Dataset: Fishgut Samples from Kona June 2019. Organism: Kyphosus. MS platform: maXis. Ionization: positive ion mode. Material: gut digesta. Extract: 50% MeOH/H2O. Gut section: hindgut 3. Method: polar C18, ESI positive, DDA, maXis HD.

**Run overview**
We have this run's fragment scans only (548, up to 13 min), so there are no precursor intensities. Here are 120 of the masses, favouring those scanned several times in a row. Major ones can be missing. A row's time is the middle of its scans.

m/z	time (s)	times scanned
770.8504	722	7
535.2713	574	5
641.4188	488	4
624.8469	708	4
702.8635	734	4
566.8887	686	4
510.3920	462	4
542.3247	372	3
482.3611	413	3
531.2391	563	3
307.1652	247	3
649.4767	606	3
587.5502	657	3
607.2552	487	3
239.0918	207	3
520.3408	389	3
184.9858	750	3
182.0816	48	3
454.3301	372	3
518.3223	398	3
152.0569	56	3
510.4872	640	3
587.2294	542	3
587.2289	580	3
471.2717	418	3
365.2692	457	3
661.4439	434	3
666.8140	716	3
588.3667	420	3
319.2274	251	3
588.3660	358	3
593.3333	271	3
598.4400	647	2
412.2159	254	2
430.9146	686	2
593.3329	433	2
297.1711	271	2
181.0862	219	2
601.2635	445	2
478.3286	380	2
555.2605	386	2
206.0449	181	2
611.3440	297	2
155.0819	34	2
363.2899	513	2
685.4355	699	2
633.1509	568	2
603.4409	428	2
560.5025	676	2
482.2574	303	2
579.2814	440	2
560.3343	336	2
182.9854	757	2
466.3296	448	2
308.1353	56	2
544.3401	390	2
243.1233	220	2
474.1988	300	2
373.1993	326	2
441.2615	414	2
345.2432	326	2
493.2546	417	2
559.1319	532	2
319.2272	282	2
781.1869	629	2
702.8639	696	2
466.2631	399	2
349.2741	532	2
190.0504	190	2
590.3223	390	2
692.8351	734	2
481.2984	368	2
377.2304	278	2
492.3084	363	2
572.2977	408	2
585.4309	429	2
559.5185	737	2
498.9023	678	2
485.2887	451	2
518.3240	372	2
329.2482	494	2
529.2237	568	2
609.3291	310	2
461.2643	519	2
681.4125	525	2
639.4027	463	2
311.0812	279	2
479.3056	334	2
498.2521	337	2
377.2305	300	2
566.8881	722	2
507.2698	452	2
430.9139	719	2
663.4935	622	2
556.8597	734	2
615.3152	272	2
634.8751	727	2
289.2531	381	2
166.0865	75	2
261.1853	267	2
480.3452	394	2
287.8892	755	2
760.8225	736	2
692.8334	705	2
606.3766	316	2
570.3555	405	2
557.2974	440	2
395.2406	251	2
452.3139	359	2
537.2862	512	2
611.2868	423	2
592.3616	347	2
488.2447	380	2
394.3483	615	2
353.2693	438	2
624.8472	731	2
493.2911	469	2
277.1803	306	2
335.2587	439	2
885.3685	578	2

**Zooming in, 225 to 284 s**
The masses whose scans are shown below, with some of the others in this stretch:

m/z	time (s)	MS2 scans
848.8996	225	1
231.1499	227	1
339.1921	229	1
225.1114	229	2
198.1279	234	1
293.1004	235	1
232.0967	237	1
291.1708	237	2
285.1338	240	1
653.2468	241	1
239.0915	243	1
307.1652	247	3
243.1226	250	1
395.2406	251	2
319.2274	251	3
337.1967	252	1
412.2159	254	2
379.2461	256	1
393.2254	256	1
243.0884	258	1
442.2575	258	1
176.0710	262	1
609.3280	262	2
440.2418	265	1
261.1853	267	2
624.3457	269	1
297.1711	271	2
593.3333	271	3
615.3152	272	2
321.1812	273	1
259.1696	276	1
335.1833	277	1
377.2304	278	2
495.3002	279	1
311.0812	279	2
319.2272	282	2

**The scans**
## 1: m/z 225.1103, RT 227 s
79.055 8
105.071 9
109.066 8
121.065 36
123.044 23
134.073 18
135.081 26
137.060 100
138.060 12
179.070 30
Tentative composition C10H18NaO4+. The call may need more than this one scan. (p = 0.56).
Assigned peaks: 137.060 C8H9O2+ | 135.081 C9H11O+ | 134.073 C9H10O+• | 123.044 C7H7O2+ | 121.065 C8H9O+ | 109.066 C7H9O+ | 105.071 C8H9+ | 79.055 C6H7+

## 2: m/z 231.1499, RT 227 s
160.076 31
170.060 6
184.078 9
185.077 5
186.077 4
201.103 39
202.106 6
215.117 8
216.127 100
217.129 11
Tentative composition C14H19N2O+. (p = 0.78).
Assigned peaks: 216.127 C13H16N2O+• | 215.117 C13H15N2O+ loss of CH4 | 201.103 C12H13N2O+ loss of C2H6 | 160.076 C10H10NO+ loss of C4H9N

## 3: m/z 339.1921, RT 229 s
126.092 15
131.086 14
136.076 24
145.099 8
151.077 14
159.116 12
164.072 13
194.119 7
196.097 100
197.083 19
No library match. Tentative formulas, best first: C17H27N2O5+, score 0.11. Low-mass fragments fit 136.076 C8H10NO+, 131.086 C10H11+, 126.092 C7H12NO+. Commonly read as 136.076 (tyrosine immonium), though other structures fit.

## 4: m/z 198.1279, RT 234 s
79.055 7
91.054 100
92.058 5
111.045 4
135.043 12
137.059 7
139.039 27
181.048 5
The ion is C14H16N+. (p = 1.00).
Assigned peaks: 91.054 C7H7+ loss of C7H9N | 79.055 C6H7+ loss of C8H9N

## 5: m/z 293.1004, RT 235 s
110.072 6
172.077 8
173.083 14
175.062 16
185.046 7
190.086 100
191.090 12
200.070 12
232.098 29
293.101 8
Tentative composition C13H18NaO6+. This ion alone may not settle the call. Much of the strong signal is not assigned to this ion.

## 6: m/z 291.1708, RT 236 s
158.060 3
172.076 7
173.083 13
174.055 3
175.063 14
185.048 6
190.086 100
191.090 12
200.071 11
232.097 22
Likely formula C16H23N2O3 ([M]+, ion C16H23N2O3+). (p = 0.88).
Candidates for C16H23N2O3 [M]+, with the chance of each: COC(=O)C(Cc1c[nH]c2ccc(OC)cc12)[N+](C)(C)C (in silico) 0.21 | something else 0.79
Assigned peaks: 232.097 C13H14NO3+ loss of C3H9N | 190.086 C11H12NO2+ loss of C5H11NO | 175.063 C10H9NO2+• | 173.083 C11H11NO+• | 172.076 C11H10NO+ loss of C5H13NO2

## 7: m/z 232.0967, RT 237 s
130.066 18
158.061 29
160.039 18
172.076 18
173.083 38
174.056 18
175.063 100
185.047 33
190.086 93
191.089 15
The ion is C13H14NO3+. (p = 0.98).
Assigned peaks: 190.086 C11H12NO2+ loss of C2H2O | 185.047 C11H7NO2+• | 175.063 C10H9NO2+• | 173.083 C11H11NO+• | 172.076 C11H10NO+ loss of C2H4O2 | 160.039 C9H6NO2+ loss of C4H8O | 158.061 C10H8NO+ loss of C3H6O2

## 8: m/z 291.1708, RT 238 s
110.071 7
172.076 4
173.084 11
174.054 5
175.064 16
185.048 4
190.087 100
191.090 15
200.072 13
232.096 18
Likely formula C16H23N2O3 ([M]+, ion C16H23N2O3+). (p = 0.88).
Candidates for C16H23N2O3 [M]+, with the chance of each: COC(=O)C(Cc1c[nH]c2ccc(OC)cc12)[N+](C)(C)C (in silico) 0.21 | something else 0.79
Assigned peaks: 232.096 C13H14NO3+ loss of C3H9N | 190.087 C11H12NO2+ loss of C5H11NO | 175.064 C10H9NO2+• | 174.054 C10H8NO2+ loss of C6H15NO | 173.084 C11H11NO+• | 172.076 C11H10NO+ loss of C5H13NO2

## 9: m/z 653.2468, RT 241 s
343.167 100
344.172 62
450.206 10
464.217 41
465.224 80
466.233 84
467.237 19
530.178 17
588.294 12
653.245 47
Tentative composition C33H41N4O6S2+. (p = 0.68).
Assigned peaks: 653.245 C33H41N4O6S2+ (precursor) | 588.294 C33H40N4O6+• | 530.178 C26H32N3O5S2+ loss of C7H9NO | 344.172 C17H30NO2S2+ | 343.167 C19H23N2O4+

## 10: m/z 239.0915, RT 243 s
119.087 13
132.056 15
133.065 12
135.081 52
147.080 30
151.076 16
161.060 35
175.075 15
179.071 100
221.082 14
Likely formula C12H14O5 ([M+H]+, ion C12H15O5+). (p = 0.70).
Assigned peaks: 221.082 C12H13O4+ loss of H2O | 179.071 C10H11O3+ loss of C2H4O2 | 175.075 C11H11O2+ loss of CH2O2 + H2O | 161.060 C10H9O2+ loss of C2H6O3 | 151.076 C9H11O2+ loss of C3H4O3 | 147.080 C10H11O+ loss of C2H4O4 | 135.081 C9H11O+ loss of C3H4O4 | 133.065 C9H9O+ loss of C3H6O4

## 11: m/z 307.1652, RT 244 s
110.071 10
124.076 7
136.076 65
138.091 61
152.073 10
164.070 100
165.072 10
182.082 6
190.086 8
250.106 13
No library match. No formula scored well. Low-mass fragments fit 138.091 C8H12NO+, 136.076 C8H10NO+, 124.076 C7H10NO+, 110.071 C5H8N3+. Commonly read as 136.076 (tyrosine immonium), though other structures fit.

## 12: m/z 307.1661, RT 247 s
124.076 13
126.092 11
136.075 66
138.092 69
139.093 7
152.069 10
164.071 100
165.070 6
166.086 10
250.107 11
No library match. Tentative formulas, best first: C16H23N2O4+, score 0.32. Low-mass fragments fit 138.092 C8H12NO+, 126.092 C7H12NO+, 124.076 C7H10NO+.

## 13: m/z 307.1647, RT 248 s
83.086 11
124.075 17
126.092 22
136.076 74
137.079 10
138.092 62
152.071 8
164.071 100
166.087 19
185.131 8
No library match. Tentative formulas, best first: C16H23N2O4+, score 0.32. Low-mass fragments fit 166.087 C9H12NO2+, 152.071 C8H10NO2+, 138.092 C8H12NO+, 136.076 C8H10NO+, 83.086 C6H11+. Commonly read as 136.076 (tyrosine immonium), though other structures fit.

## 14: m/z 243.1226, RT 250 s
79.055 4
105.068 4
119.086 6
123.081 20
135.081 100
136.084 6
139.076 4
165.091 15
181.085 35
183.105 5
Tentative composition C12H19O5+. This ion alone may not settle the call. (p = 0.79).
Assigned peaks: 181.085 C10H13O3+ loss of C2H6O2 | 165.091 C10H13O2+ loss of C2H6O3 | 139.076 C8H11O2+ loss of C4H8O3 | 135.081 C9H11O+ loss of C3H8O4 | 123.081 C8H11O+ loss of C4H8O4 | 119.086 C9H11+ loss of C3H8O5 | 79.055 C6H7+ loss of C6H12O5

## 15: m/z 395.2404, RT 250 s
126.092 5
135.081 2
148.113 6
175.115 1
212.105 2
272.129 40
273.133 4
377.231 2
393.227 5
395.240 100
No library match. Tentative formulas, best first: C17H35N2O8+, score 0.12. Low-mass fragments fit 148.113 C10H14N+, 135.081 C9H11O+, 126.092 C7H12NO+.

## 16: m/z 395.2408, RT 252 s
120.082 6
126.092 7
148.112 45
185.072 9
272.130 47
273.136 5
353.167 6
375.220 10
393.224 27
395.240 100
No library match. No formula scored well. Low-mass fragments fit 148.112 C10H14N+, 126.092 C7H12NO+.

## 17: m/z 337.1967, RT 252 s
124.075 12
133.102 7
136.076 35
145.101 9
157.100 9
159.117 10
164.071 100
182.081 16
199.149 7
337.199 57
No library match. Tentative formulas, best first: C14H29N2O7+, score 0.32. Low-mass fragments fit 159.117 C12H15+, 145.101 C11H13+, 136.076 C8H10NO+, 133.102 C10H13+. Commonly read as 136.076 (tyrosine immonium), though other structures fit.

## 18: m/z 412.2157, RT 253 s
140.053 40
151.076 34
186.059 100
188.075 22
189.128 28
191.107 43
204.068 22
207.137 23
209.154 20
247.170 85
Tentative composition C21H34NO5S+. (p = 0.65).
Assigned peaks: 247.170 C16H23O2+ loss of C5H11NO3S | 209.154 C13H21O2+ | 207.137 C13H19O2+ | 204.068 C8H14NO3S+ | 191.107 C12H15O2+ | 189.128 C13H17O+ | 186.059 C8H12NO2S+ | 151.076 C9H11O2+ | 140.053 C7H10NS+

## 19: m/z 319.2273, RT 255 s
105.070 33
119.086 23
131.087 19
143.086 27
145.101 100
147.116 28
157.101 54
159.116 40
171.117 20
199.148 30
Likely formula C20H30O3 ([M+H]+, ion C20H31O3+). (p = 0.82).
Assigned peaks: 199.148 C15H19+ loss of C5H12O3 | 171.117 C13H15+ loss of C7H16O3 | 159.116 C12H15+ loss of C8H16O3 | 157.101 C12H13+ loss of C8H18O3 | 147.116 C11H15+ loss of C9H16O3 | 145.101 C11H13+ loss of C9H18O3 | 143.086 C11H11+ loss of C9H20O3 | 131.087 C10H11+ loss of C10H20O3 | 119.086 C9H11+ | 105.070 C8H9+

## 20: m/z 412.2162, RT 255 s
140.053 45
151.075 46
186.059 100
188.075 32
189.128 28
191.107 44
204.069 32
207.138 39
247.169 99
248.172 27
Tentative composition C21H34NO5S+. (p = 0.65).
Assigned peaks: 247.169 C16H23O2+ loss of C5H11NO3S | 207.138 C13H19O2+ | 204.069 C8H14NO3S+ | 191.107 C12H15O2+ | 189.128 C13H17O+ | 188.075 C8H14NO2S+ | 186.059 C8H12NO2S+ | 151.075 C9H11O2+ | 140.053 C7H10NS+

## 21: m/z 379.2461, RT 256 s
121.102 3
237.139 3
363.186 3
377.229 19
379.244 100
Tentative composition C20H36NaO5+.

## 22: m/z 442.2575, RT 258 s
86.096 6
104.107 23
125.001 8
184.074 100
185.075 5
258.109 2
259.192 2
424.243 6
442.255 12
Tentatively the lipid LPC 11:0;O (C19H40NO8P, [M+H]+). (p = 0.62).
Assigned peaks: 442.255 C19H41NO8P+ (precursor) | 184.074 C5H15NO4P+ | 125.001 C2H6O4P+ | 104.107 C5H14NO+ | 86.096 C5H12N+

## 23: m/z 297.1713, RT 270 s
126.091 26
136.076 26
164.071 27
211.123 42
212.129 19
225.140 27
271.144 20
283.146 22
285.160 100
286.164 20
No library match. No formula scored well. Low-mass fragments fit 136.076 C8H10NO+. Commonly read as 136.076 (tyrosine immonium), though other structures fit.

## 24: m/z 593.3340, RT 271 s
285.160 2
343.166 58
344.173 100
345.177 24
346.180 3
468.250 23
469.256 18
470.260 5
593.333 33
Likely formula C33H44N4O6 ([M+H]+, ion C33H45N4O6+). (p = 0.74).
Candidates for C33H44N4O6 [M+H]+, with the chance of each: CCC1=C(C)C(Cc2[nH]c(C=C3N=C(CC4NC(=O)C(C)C4CC)C(C)=C3CCC(=O)O)c(CCC(=O)O)c2C)NC1=O (in silico) 0.16 | something else 0.84
Assigned peaks: 593.333 C33H45N4O6+ (precursor) | 468.250 C26H34N3O5+ loss of C7H11NO | 344.173 C19H24N2O4+• | 343.166 C19H23N2O4+

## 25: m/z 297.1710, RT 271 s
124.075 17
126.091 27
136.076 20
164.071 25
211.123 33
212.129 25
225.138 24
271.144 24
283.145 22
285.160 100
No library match. No formula scored well. Low-mass fragments fit 136.076 C8H10NO+, 126.091 C7H12NO+. Commonly read as 136.076 (tyrosine immonium), though other structures fit.

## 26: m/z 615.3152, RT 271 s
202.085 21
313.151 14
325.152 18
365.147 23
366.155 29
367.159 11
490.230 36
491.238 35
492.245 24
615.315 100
Comes out with scan 24, and the two masses fit one molecule, C33H44N4O6, as [M+H]+ there and [M+Na]+ here. [M+Na]+ of C33H44N4O6; best candidate, uncertain: Urobilinogen, CCC1=C(C)C(Cc2[nH]c(Cc3[nH]c(CC4NC(=O)C(C)=C4CC)c(C)c3CCC(=O)O)c(CCC(=O)O)c2C)NC1=O. (p = 0.61).
Candidates for C33H44N4O6 [M+Na]+, with the chance of each: Urobilinogen, CCC1=C(C)C(Cc2[nH]c(Cc3[nH]c(CC4NC(=O)C(C)=C4CC)c(C)c3CCC(=O)O)c(CCC(=O)O)c2C)NC1=O 0.61 | CCC1=C(C)C(Cc2[nH]c(Cc3[nH]c(CC4NC(=O)C(CC)=C4C)c(C)c3CCC(=O)O)c(CCC(=O)O)c2C)NC1=O 0.05 | something else 0.34
Assigned peaks: 615.315 C33H44N4NaO6+ (precursor) | 491.238 C26H34N3NaO5+• | 490.230 C26H33N3NaO5+ loss of C7H11NO | 313.151 C13H21N4O5+ | 202.085 C10H13NNaO2+

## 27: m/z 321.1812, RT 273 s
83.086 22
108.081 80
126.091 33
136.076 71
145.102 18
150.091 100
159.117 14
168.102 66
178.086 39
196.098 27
Likely formula C17H24N2O4 ([M+H]+, ion C17H25N2O4+). (p = 0.86).
Assigned peaks: 196.098 C10H14NO3+ loss of C7H11NO | 178.086 C10H12NO2+ loss of C7H13NO2 | 168.102 C9H14NO2+ loss of C8H11NO2 | 159.117 C12H15+ loss of C5H10N2O4 | 150.091 C9H12NO+ loss of C8H13NO3 | 145.102 C11H13+ loss of C6H12N2O4 | 136.076 C8H10NO+ loss of C9H15NO3 | 126.091 C7H12NO+ loss of C10H13NO3 | 108.081 C7H10N+ | 83.086 C6H11+

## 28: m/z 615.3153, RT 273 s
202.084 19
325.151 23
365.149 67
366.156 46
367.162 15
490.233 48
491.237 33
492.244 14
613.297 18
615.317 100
Comes out with scan 24, and together they fit one molecule, C33H44N4O6, as [M+H]+ there and [M+Na]+ here. [M+Na]+ of C33H44N4O6; best candidate, uncertain: Urobilinogen, CCC1=C(C)C(Cc2[nH]c(Cc3[nH]c(CC4NC(=O)C(C)=C4CC)c(C)c3CCC(=O)O)c(CCC(=O)O)c2C)NC1=O. (p = 0.60).
Candidates for C33H44N4O6 [M+Na]+, with the chance of each: Urobilinogen, CCC1=C(C)C(Cc2[nH]c(Cc3[nH]c(CC4NC(=O)C(C)=C4CC)c(C)c3CCC(=O)O)c(CCC(=O)O)c2C)NC1=O 0.60 | CCC1=C(C)C(Cc2[nH]c(Cc3[nH]c(CC4NC(=O)C(CC)=C4C)c(C)c3CCC(=O)O)c(CCC(=O)O)c2C)NC1=O 0.05 | something else 0.35
Assigned peaks: 615.317 C33H44N4NaO6+ (precursor) | 366.156 C19H23N2NaO4+• | 365.149 C21H21N2O4+ | 325.151 C14H21N4O5+ | 202.084 C10H13NNaO2+

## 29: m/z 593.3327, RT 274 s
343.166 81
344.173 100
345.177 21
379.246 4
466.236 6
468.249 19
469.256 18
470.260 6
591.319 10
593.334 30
Appears at about the same time as scan 26, and the two masses fit one molecule, C33H44N4O6, as [M+Na]+ there and [M+H]+ here. That would make the ion C33H45N4O6+.
Candidates for C33H44N4O6 [M+H]+, with the chance of each: CCC1=C(C)C(Cc2[nH]c(C=C3N=C(CC4NC(=O)C(C)C4CC)C(C)=C3CCC(=O)O)c(CCC(=O)O)c2C)NC1=O (in silico) 0.16 | something else 0.84
Assigned peaks: 593.334 C33H45N4O6+ (precursor) | 468.249 C26H34N3O5+ loss of C7H11NO | 344.173 C19H24N2O4+• | 343.166 C19H23N2O4+

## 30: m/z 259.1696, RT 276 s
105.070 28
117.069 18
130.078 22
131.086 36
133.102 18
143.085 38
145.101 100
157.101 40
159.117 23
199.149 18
The ion is C17H23O2+. (p = 1.00).
Assigned peaks: 199.149 C15H19+ loss of C2H4O2 | 159.117 C12H15+ loss of C5H8O2 | 157.101 C12H13+ loss of C5H10O2 | 145.101 C11H13+ loss of C6H10O2 | 143.085 C11H11+ loss of C6H12O2 | 133.102 C10H13+ loss of C7H10O2 | 131.086 C10H11+ loss of C7H12O2 | 130.078 C10H10+• | 117.069 C9H9+ loss of C8H14O2 | 105.070 C8H9+ loss of C9H14O2

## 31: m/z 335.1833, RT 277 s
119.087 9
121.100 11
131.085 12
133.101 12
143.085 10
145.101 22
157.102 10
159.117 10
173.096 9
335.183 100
Tentative composition C17H28NaO5+. (p = 0.80).
Assigned peaks: 335.183 C17H28NaO5+ (precursor) | 173.096 C12H13O+ | 159.117 C12H15+ | 157.102 C12H13+ | 145.101 C11H13+ | 143.085 C11H11+ | 133.101 C10H13+ | 131.085 C10H11+ | 121.100 C9H13+ | 119.087 C9H11+

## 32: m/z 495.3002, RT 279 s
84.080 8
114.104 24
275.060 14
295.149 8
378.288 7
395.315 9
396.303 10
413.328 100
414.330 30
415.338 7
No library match. No formula scored well. Low-mass fragments fit 84.080 C5H10N+.

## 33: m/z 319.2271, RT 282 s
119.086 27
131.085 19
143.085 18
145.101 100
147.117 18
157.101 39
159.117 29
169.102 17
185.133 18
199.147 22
Likely formula C20H30O3 ([M+H]+, ion C20H31O3+). (p = 0.81).
Assigned peaks: 185.133 C14H17+ loss of C6H14O3 | 169.102 C13H13+ | 159.117 C12H15+ loss of C8H16O3 | 157.101 C12H13+ loss of C8H18O3 | 147.117 C11H15+ loss of C9H16O3 | 145.101 C11H13+ loss of C9H18O3 | 131.085 C10H11+ loss of C10H20O3 | 119.086 C9H11+

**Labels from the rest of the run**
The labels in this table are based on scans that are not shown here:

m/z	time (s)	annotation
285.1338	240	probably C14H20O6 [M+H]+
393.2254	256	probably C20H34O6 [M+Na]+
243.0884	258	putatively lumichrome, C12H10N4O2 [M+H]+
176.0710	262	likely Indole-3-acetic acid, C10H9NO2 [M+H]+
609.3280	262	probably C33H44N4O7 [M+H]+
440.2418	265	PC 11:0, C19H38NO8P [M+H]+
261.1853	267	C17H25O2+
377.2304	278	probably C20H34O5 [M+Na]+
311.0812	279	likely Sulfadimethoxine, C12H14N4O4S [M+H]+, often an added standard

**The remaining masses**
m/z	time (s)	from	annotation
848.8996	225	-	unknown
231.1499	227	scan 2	tentatively C14H19N2O+
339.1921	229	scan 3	unknown
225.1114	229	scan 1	tentatively C10H18NaO4+
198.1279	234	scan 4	C14H16N+
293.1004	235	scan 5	tentatively C13H18NaO6+ (the spectrum may be mixed)
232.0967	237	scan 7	C13H14NO3+
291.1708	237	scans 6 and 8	probably C16H23N2O3 [M]+
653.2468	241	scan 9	tentatively C33H41N4O6S2+
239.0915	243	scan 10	probably C12H14O5 [M+H]+
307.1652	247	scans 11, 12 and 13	unknown
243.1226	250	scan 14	tentatively C12H19O5+
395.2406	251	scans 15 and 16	unknown
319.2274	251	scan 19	probably C20H30O3 [M+H]+
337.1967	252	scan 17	unknown
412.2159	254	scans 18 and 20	tentatively C21H34NO5S+
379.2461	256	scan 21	tentatively C20H36NaO5+
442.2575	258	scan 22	tentatively LPC 11:0;O, C19H40NO8P [M+H]+
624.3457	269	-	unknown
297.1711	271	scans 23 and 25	unknown
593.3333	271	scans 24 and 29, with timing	probably [M+H]+ of the molecule that gives 615.3152 (tentatively Urobilinogen)
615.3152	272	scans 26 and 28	tentatively Urobilinogen, C33H44N4O6 [M+Na]+
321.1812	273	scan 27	probably C17H24N2O4 [M+H]+
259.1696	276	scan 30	C17H23O2+
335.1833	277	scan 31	tentatively C17H28NaO5+
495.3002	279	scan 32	unknown
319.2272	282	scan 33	probably C20H30O3 [M+H]+

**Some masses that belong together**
- At 272 s, 2 masses probably come from one molecule, tentatively Urobilinogen (C33H44N4O6): 615.3152 [M+Na]+ and 593.3333 [M+H]+.